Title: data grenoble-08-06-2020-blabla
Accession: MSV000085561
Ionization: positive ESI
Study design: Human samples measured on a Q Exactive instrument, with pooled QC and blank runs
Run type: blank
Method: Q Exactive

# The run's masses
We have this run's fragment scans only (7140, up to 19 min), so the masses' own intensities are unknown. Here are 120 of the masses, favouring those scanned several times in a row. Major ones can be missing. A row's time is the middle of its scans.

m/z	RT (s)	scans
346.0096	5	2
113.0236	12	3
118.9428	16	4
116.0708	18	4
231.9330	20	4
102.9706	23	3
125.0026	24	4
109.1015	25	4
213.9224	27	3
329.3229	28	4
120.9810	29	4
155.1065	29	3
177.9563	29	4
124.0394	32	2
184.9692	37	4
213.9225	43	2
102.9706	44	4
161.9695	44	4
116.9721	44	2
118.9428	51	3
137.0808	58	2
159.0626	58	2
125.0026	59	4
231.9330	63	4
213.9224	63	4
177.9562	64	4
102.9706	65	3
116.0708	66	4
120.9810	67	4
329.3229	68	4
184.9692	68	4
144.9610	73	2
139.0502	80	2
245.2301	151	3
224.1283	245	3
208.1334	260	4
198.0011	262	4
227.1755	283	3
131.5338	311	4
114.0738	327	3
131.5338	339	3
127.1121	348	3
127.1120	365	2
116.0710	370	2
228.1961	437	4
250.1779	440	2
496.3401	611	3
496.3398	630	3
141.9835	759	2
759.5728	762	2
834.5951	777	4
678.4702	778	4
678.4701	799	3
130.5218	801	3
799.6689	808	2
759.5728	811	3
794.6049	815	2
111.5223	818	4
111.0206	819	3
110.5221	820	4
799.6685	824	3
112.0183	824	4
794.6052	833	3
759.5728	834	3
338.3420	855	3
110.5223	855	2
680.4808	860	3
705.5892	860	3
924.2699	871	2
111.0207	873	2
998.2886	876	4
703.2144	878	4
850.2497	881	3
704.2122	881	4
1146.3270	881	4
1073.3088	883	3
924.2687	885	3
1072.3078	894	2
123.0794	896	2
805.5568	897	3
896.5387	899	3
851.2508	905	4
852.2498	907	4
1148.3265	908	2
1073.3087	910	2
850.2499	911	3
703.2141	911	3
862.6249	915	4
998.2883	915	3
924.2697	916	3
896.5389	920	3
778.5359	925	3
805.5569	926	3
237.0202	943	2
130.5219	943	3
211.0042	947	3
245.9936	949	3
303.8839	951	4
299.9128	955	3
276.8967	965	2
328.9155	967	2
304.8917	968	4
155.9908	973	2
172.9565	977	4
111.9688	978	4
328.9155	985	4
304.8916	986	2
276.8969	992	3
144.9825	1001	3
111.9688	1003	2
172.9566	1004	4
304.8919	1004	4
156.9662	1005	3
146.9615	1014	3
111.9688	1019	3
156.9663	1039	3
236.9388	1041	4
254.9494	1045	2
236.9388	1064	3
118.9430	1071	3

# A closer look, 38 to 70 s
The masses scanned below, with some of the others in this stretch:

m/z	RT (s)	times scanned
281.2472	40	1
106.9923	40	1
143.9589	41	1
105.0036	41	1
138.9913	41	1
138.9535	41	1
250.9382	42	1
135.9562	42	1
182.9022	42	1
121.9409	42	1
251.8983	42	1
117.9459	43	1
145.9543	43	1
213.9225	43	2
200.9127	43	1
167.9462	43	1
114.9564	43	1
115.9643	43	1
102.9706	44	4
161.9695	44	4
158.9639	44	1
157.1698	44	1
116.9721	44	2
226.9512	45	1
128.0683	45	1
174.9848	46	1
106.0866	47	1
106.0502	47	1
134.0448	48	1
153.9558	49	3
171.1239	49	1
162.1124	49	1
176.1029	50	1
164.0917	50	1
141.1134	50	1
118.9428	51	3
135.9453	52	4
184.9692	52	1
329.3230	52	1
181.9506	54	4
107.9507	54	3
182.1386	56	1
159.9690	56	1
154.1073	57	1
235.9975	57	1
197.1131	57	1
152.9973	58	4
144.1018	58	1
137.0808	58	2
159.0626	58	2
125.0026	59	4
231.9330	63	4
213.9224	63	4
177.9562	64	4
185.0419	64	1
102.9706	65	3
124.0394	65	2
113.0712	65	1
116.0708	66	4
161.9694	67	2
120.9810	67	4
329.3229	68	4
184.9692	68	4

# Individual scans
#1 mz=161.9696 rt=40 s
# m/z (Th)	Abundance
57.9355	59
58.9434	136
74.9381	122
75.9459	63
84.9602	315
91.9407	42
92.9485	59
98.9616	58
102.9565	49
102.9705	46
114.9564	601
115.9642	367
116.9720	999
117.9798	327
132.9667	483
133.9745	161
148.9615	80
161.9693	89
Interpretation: Likely inorganic or metal-containing ion. Estimated probability 0.80.

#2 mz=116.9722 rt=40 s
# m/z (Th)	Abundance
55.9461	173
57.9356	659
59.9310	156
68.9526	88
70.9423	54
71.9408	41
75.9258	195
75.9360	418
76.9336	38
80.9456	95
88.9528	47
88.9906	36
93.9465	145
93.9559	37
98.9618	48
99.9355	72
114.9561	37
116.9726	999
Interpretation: Likely inorganic or metal-containing ion. Estimated probability 0.80.

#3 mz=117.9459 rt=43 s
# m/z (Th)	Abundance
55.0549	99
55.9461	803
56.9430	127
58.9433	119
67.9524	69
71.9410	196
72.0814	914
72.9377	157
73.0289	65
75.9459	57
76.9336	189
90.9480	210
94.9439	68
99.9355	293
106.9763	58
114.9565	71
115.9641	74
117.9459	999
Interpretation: Likely inorganic or metal-containing ion. Estimated probability 0.80.

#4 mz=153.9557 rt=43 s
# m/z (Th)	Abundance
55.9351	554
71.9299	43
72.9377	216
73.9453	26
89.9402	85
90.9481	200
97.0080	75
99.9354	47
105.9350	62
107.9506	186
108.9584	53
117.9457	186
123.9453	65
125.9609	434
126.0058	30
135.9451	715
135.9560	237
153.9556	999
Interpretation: Likely inorganic or metal-containing ion. Estimated probability 0.80.

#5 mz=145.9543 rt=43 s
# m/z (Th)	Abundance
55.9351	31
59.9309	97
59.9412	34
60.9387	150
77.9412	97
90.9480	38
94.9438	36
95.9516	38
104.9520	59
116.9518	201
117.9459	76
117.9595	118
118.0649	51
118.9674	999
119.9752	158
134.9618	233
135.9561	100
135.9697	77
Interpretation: Likely inorganic or metal-containing ion. Estimated probability 0.80.

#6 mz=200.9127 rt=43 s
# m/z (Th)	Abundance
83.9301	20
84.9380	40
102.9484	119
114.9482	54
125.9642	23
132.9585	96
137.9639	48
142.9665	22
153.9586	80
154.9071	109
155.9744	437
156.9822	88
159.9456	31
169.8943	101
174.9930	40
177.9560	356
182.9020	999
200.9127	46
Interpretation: Likely inorganic or metal-containing ion. Estimated probability 0.80.

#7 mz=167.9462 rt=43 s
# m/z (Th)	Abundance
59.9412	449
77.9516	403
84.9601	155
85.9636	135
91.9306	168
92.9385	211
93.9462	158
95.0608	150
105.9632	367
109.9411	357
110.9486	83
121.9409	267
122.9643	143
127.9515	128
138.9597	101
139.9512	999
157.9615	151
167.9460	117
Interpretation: Likely inorganic or metal-containing ion. Estimated probability 0.65.

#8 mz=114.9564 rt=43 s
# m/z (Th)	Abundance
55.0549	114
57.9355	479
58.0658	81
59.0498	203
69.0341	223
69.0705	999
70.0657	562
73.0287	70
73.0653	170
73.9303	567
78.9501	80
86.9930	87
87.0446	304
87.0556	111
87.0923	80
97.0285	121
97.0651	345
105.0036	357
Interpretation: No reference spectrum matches. Formula: undetermined.

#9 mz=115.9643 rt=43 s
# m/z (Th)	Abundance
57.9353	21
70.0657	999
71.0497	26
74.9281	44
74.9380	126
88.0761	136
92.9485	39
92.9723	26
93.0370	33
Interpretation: Reads as nickel adduct ion (NiC2H4NO+). This scan alone may not settle the call. Estimated probability 0.81.

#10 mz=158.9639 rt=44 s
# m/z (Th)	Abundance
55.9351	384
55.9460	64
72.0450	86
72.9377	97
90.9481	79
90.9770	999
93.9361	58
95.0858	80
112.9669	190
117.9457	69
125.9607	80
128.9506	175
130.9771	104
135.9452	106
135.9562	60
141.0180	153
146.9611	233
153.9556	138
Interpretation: Likely salt cluster ion. Estimated probability 0.80.

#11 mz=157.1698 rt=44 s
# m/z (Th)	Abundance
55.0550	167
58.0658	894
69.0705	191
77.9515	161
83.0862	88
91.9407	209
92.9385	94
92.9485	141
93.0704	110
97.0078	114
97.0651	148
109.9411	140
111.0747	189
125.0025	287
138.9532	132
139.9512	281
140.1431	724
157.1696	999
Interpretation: Ion formula C9H21N2+; adduct and structure open.

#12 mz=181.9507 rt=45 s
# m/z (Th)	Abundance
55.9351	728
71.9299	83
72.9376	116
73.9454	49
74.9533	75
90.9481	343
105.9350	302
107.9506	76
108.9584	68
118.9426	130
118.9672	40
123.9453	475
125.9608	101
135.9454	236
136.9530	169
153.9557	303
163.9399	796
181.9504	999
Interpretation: Likely inorganic or metal-containing ion. Estimated probability 0.80.

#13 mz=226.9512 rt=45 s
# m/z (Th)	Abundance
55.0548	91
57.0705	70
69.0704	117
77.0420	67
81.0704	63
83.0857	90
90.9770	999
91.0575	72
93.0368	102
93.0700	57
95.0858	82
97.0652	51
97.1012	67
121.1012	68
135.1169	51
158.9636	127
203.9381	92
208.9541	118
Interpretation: Likely salt cluster ion. This scan alone may not settle the call. Estimated probability 0.95.

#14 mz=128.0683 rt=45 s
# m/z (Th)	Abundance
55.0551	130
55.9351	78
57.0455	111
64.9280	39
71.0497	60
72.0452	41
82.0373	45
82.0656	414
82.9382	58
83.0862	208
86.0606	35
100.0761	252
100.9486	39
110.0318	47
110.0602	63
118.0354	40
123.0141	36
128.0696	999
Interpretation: Ion formula C4H11NNaO2+; adduct and structure open. Another ion of the same compound would help confirm this.

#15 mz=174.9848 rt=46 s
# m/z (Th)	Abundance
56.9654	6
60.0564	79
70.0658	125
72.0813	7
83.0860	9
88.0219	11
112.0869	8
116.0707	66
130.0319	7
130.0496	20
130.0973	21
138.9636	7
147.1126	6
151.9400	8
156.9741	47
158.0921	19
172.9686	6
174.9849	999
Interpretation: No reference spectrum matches. Formula: undetermined. Mass differences fit H2O to 156.9741.

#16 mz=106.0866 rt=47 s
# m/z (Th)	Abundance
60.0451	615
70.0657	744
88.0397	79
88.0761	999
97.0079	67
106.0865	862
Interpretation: [M+H]+ of C4H11NO2; best candidate, uncertain: Diethanolamine, OCCNCCO. Estimated probability 0.64. Likely class: Organonitrogen compounds.
Peak assignments: 60.0451 C2H6NO+ loss of C2H6O | 70.0657 C4H8N+ loss of 2 H2O | 88.0761 C4H10NO+ loss of H2O | 106.0865 C4H12NO2+ precursor
Possible structures for C4H11NO2 [M+H]+ (probability): Diethanolamine, OCCNCCO 0.64 | not listed 0.36

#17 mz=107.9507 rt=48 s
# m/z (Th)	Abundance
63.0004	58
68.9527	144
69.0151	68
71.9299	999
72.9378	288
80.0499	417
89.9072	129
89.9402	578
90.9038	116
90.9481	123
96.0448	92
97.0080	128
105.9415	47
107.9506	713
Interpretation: Reads as iron adduct ion (FeH4O3+). Estimated probability 0.97.

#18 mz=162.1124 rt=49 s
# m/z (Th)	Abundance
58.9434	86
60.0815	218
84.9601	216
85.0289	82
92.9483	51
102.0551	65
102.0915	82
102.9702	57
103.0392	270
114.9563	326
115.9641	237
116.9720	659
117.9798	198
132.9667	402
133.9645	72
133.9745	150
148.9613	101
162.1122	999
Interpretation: Ion formula C7H16NO3+; adduct and structure open. Much of the strong signal is not assigned to this ion.

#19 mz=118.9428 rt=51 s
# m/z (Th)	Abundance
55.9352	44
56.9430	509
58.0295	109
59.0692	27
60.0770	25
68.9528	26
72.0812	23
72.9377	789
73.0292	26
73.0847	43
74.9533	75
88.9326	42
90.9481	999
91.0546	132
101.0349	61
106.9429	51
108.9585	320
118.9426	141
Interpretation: Likely inorganic or metal-containing ion. Estimated probability 0.80.

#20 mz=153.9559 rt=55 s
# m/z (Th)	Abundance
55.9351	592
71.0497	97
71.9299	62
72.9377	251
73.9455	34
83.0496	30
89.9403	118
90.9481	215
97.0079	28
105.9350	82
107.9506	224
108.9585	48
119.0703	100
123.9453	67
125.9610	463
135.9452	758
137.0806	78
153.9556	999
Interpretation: Likely inorganic or metal-containing ion. Estimated probability 0.80.

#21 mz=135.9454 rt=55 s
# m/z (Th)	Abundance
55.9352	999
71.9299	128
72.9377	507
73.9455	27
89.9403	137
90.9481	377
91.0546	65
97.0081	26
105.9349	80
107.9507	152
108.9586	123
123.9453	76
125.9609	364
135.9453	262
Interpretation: Likely inorganic or metal-containing ion. Estimated probability 0.80.

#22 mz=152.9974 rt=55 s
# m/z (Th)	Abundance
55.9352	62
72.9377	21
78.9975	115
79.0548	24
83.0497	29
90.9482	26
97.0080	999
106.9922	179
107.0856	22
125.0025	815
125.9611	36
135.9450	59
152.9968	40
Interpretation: Likely metal adduct ion. Estimated probability 0.77.

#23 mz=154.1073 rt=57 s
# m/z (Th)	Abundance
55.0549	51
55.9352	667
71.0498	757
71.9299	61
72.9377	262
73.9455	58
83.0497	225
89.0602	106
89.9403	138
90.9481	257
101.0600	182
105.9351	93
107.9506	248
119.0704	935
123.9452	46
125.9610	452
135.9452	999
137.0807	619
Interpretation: Likely formula C5H12O4 ([M+NH4]+, ion C5H16NO4+).

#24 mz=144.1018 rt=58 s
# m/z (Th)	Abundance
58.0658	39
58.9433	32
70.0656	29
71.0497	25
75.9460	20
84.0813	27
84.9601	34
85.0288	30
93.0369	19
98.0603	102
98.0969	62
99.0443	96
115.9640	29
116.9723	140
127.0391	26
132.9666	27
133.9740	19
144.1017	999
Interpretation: Ion formula C7H14NO2+; adduct and structure open. This scan alone may not settle the call. Estimated probability 0.98.
Peak assignments: 58.0658 C3H8N+ loss of C4H6O2 | 70.0656 C4H8N+ loss of C3H6O2 | 71.0497 C4H7O+ loss of C3H7NO | 84.0813 C5H10N+ loss of C2H4O2 | 85.0288 C4H5O2+ loss of C3H9N | 98.0603 C5H8NO+ loss of C2H6O | 98.0969 C6H12N+ loss of CH2O2 | 99.0443 C5H7O2+ loss of C2H7N | 144.1017 C7H14NO2+ precursor

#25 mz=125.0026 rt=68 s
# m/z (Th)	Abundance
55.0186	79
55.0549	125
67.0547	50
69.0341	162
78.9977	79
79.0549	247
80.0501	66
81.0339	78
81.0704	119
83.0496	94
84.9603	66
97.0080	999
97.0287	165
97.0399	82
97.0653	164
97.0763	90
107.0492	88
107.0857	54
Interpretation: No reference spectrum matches. Formula: undetermined. Mass differences fit CO to 97.0080.

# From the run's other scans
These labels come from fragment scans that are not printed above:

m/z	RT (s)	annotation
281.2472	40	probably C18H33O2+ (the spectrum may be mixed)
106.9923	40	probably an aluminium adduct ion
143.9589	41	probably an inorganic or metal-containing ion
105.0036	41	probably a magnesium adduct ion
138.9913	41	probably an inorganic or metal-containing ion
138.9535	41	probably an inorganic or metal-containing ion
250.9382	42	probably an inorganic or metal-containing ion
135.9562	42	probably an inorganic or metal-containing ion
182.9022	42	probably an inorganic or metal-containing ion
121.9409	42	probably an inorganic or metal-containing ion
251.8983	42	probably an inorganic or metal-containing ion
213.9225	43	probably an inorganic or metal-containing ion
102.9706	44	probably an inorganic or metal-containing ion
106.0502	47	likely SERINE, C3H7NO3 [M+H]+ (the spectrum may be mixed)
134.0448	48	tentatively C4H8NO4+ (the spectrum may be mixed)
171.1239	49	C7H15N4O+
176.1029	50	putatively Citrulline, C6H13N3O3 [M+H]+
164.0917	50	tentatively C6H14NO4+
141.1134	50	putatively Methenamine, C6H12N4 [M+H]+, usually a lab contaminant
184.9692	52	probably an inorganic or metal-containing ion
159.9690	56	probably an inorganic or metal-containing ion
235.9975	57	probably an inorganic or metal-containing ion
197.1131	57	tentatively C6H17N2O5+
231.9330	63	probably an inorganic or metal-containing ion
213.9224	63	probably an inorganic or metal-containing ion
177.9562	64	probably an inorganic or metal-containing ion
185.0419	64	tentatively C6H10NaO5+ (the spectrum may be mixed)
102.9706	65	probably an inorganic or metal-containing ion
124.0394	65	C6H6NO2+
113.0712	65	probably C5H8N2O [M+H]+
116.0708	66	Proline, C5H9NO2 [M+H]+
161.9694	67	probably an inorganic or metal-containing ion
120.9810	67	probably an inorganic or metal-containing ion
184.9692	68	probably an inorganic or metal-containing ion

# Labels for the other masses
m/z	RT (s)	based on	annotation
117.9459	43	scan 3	probably an inorganic or metal-containing ion
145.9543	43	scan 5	probably an inorganic or metal-containing ion
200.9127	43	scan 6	probably an inorganic or metal-containing ion
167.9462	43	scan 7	probably an inorganic or metal-containing ion
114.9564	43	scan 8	unknown
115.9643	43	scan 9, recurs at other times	probably a nickel adduct ion (perhaps background, or a peak's tail)
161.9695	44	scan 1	probably an inorganic or metal-containing ion
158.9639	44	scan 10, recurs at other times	probably a salt cluster ion (perhaps background, or a peak's tail)
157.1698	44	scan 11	probably C9H21N2+
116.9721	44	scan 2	probably an inorganic or metal-containing ion
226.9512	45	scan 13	probably a salt cluster ion
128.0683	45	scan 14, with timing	probably [M+Na]+ of the molecule that gives 106.0866 (tentatively Diethanolamine), usually a lab contaminant
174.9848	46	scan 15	unknown
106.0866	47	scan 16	tentatively Diethanolamine, C4H11NO2 [M+H]+, usually a lab contaminant
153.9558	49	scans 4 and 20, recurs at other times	probably an inorganic or metal-containing ion (perhaps background, or a peak's tail)
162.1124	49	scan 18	probably C7H16NO3+ (the spectrum may be mixed)
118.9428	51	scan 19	probably an inorganic or metal-containing ion
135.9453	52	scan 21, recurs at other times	probably an inorganic or metal-containing ion (perhaps background, or a peak's tail)
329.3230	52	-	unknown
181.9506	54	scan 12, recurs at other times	probably an inorganic or metal-containing ion (perhaps background, or a peak's tail)
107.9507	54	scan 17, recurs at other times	probably an iron adduct ion (perhaps background, or a peak's tail)
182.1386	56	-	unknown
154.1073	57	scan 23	probably C5H12O4 [M+NH4]+
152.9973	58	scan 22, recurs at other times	probably a metal adduct ion (perhaps background, or a peak's tail)
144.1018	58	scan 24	probably C7H14NO2+
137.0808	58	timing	probably [M+H]+ of the molecule that gives 154.1073 (C5H12O4)
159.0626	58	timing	probably [M+Na]+ of the molecule that gives 154.1073 (C5H12O4)
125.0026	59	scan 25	unknown
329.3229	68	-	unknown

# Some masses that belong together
- At 47 s, 2 masses probably come from one molecule, tentatively Diethanolamine (C4H11NO2), usually a lab contaminant: 106.0866 [M+H]+ and 128.0683 [M+Na]+.
- At 57 s, 3 masses probably come from one molecule, C5H12O4: 154.1073 [M+NH4]+, 137.0808 [M+H]+ and 159.0626 [M+Na]+.